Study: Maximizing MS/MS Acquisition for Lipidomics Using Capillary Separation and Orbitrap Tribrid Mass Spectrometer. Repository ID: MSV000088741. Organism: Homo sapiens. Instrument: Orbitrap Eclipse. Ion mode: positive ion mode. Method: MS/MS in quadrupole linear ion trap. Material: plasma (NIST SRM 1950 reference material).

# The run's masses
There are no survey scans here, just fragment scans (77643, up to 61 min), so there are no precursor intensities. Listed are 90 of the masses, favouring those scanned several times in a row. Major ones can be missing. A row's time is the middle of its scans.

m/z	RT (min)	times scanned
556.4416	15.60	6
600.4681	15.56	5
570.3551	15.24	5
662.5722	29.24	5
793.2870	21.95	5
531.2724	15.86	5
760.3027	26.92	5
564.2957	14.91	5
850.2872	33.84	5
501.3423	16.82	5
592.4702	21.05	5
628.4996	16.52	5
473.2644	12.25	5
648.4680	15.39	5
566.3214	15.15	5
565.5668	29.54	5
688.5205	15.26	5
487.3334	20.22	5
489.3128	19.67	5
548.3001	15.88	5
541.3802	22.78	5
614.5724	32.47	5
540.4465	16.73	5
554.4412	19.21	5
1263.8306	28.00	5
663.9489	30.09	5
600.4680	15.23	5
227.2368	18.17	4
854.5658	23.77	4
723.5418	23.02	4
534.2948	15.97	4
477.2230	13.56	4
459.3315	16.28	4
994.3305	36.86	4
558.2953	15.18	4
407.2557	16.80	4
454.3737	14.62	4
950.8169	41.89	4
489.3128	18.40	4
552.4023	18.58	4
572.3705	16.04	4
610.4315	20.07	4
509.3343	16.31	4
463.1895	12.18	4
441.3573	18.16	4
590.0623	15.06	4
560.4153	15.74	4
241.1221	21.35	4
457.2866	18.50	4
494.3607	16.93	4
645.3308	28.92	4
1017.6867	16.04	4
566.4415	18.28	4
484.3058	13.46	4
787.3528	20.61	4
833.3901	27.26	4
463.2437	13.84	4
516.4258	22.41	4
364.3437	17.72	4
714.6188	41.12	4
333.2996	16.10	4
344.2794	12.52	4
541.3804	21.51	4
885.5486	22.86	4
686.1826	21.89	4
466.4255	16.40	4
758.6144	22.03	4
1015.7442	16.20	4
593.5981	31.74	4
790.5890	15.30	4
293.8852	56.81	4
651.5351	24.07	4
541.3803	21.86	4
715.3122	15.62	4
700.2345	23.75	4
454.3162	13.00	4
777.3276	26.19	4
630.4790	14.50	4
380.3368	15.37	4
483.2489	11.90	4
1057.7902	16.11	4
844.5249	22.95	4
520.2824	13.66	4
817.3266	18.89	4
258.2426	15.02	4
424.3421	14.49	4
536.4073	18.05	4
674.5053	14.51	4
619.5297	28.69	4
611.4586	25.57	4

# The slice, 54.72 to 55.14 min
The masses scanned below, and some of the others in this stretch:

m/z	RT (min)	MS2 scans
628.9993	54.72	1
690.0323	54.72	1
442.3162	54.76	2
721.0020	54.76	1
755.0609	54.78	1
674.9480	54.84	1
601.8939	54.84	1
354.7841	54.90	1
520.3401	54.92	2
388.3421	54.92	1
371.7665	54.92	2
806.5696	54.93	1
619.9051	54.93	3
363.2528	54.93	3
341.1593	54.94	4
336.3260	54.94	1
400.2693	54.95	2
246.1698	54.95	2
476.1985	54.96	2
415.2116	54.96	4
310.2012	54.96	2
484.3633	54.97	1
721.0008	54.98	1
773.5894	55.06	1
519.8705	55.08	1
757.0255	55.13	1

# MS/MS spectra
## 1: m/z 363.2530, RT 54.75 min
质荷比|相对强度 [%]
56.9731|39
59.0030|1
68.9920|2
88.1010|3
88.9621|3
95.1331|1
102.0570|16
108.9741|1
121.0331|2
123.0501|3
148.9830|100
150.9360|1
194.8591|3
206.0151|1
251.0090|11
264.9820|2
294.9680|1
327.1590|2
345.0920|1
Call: Ion formula C22H35O4+; adduct and structure open. This scan alone may not settle the call. Much of the strong signal is not assigned to this ion.

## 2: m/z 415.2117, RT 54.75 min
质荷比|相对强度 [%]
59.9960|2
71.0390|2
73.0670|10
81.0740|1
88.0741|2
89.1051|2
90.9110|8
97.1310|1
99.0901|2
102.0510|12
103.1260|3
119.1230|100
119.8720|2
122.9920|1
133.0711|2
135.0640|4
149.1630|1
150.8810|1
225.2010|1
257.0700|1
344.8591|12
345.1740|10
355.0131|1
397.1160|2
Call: Best ion formula, uncertain: C24H31O6+. This scan alone may not settle the call. Much of the strong signal is not assigned to this ion.

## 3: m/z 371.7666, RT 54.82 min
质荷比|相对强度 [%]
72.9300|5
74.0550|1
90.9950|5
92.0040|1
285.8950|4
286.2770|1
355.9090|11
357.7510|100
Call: Reads as inorganic or metal-containing ion. (p = 0.65)

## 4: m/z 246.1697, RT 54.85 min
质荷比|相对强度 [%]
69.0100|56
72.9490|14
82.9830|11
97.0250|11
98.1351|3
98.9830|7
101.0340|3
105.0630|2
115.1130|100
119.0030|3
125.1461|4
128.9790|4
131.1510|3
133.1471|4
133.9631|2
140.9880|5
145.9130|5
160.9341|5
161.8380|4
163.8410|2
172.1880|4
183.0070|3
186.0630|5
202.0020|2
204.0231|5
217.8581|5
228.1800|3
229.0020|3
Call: Best ion formula, uncertain: C12H24NO4+.

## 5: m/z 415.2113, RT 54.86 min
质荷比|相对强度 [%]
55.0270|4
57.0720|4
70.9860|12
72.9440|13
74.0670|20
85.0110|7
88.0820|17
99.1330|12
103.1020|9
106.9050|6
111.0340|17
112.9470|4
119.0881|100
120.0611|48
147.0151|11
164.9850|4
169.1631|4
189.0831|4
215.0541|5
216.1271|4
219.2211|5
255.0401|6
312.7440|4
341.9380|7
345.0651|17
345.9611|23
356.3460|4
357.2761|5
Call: Best ion formula, uncertain: C24H31O6+. This scan alone may not settle the call. Much of the strong signal is not assigned to this ion.

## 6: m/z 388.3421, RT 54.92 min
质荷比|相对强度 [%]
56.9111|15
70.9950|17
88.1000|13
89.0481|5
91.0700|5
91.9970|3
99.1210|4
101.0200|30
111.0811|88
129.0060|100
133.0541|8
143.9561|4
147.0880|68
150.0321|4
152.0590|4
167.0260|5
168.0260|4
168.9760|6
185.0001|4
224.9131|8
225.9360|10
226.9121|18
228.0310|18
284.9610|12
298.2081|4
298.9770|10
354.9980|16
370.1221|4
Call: Best ion formula, uncertain: C22H46NO4+.

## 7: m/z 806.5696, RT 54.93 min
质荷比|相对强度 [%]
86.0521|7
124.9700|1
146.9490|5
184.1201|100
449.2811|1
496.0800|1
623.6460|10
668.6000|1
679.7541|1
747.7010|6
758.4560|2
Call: Ion formula C46H81NO8P+; adduct and structure open. This scan alone may not settle the call. Much of the strong signal is not assigned to this ion.

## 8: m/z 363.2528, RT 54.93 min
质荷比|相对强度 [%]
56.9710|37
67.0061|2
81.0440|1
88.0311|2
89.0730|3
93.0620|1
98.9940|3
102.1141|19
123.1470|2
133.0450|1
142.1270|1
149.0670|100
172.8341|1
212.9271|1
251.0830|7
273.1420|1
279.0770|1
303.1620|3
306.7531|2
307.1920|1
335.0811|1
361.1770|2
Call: Ion formula C22H35O4+; adduct and structure open. This scan alone may not settle the call. Much of the strong signal is not assigned to this ion.

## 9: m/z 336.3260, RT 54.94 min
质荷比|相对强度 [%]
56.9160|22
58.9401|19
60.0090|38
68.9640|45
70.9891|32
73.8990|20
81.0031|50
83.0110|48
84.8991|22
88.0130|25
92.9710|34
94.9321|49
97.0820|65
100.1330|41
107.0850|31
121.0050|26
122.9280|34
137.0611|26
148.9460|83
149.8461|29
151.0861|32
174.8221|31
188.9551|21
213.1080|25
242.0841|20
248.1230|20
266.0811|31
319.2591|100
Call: Not annotated.

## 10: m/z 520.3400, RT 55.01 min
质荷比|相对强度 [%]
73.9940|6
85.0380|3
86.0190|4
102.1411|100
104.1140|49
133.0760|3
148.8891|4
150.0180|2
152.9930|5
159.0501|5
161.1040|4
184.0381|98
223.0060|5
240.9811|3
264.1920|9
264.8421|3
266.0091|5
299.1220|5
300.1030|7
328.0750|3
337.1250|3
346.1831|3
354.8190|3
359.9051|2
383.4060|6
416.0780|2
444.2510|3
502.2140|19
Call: Best ion formula, uncertain: C26H51NO7P+. This scan alone may not settle the call. Much of the strong signal is not assigned to this ion.

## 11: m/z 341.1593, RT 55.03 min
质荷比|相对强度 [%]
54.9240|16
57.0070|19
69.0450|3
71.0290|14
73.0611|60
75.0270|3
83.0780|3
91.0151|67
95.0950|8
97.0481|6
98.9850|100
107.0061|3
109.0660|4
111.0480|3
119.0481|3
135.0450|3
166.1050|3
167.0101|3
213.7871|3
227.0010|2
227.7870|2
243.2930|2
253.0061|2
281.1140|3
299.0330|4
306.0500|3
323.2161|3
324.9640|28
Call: Best ion formula, uncertain: C17H25O7+. Another ion of the same compound would help confirm this. Much of the strong signal is not assigned to this ion.

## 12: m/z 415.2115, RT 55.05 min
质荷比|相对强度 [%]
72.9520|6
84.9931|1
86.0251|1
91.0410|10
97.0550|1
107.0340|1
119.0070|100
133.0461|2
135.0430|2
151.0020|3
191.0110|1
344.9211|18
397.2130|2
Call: Best ion formula, uncertain: C24H31O6+. This scan alone may not settle the call. Much of the strong signal is not assigned to this ion.

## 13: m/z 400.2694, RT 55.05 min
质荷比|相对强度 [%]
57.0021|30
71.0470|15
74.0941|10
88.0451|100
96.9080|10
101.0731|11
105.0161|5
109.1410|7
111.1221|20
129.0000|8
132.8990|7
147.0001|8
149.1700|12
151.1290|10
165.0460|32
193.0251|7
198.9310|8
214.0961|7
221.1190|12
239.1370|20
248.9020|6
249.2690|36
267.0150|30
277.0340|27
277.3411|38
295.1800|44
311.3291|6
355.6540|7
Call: Best ion formula, uncertain: C21H38NO6+. This scan alone may not settle the call. Much of the strong signal is not assigned to this ion.

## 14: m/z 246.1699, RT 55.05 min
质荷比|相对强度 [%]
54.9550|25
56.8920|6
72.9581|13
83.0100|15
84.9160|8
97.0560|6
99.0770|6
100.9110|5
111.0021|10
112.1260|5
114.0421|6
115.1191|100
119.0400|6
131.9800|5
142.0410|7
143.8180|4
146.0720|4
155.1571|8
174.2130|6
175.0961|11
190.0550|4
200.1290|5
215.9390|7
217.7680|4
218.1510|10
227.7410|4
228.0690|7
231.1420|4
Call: Best ion formula, uncertain: C12H24NO4+. Much of the strong signal is not assigned to this ion.

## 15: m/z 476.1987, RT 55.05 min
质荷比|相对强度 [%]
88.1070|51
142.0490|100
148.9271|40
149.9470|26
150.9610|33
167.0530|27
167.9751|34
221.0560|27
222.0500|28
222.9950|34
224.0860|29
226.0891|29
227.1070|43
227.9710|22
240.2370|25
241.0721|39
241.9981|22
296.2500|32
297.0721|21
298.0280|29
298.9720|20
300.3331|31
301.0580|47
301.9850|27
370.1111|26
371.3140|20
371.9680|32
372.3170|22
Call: Unassigned.

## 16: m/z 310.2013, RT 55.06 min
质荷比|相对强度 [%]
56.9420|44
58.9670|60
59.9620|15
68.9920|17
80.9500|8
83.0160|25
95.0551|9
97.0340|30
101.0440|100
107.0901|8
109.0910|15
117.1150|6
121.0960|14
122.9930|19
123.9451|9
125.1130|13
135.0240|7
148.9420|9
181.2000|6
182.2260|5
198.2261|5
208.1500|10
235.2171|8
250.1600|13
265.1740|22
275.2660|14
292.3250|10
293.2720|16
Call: Best ion formula, uncertain: C17H28NO4+. Much of the strong signal is not assigned to this ion.

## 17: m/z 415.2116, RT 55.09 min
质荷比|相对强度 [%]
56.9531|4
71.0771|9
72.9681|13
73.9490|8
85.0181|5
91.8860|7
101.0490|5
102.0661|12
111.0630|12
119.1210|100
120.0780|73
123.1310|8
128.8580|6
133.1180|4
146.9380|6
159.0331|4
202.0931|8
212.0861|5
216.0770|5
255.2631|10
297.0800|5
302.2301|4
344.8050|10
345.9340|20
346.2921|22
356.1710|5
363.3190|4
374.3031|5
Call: Best ion formula, uncertain: C24H31O6+. This scan alone may not settle the call. Much of the strong signal is not assigned to this ion.

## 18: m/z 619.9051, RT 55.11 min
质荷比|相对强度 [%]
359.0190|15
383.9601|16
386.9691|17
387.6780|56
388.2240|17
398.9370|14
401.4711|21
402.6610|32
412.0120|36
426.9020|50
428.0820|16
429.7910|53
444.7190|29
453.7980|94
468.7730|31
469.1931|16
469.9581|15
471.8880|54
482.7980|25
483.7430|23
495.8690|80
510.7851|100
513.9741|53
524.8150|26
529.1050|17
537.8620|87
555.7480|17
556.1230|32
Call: Reads as inorganic or metal-containing ion. (p = 0.65)

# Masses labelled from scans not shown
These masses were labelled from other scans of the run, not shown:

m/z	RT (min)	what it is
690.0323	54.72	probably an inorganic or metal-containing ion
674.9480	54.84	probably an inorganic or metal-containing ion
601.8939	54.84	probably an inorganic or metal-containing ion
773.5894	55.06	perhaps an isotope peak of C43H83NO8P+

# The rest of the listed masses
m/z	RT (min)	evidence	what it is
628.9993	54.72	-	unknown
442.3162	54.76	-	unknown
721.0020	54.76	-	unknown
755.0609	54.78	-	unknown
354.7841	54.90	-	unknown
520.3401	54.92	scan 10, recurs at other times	tentatively C26H51NO7P+ (the spectrum may be mixed) (perhaps background, or a peak's tail)
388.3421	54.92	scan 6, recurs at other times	tentatively C22H46NO4+ (perhaps background, or a peak's tail)
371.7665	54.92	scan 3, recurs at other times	probably an inorganic or metal-containing ion (perhaps background, or a peak's tail)
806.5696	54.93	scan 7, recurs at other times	probably C46H81NO8P+ (the spectrum may be mixed) (perhaps background, or a peak's tail)
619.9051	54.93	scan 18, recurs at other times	probably an inorganic or metal-containing ion (perhaps background, or a peak's tail)
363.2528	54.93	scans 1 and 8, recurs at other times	probably C22H35O4+ (the spectrum may be mixed) (perhaps background, or a peak's tail)
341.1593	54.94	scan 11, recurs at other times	tentatively C17H25O7+ (the spectrum may be mixed) (perhaps background, or a peak's tail)
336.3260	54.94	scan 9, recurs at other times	unknown (perhaps background, or a peak's tail)
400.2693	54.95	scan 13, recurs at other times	tentatively C21H38NO6+ (the spectrum may be mixed) (perhaps background, or a peak's tail)
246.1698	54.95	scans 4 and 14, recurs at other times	tentatively C12H24NO4+ (perhaps background, or a peak's tail)
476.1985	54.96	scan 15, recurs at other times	unknown (perhaps background, or a peak's tail)
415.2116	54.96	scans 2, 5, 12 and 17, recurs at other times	tentatively C24H31O6+ (the spectrum may be mixed) (perhaps background, or a peak's tail)
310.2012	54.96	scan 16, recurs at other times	tentatively C17H28NO4+ (the spectrum may be mixed) (perhaps background, or a peak's tail)
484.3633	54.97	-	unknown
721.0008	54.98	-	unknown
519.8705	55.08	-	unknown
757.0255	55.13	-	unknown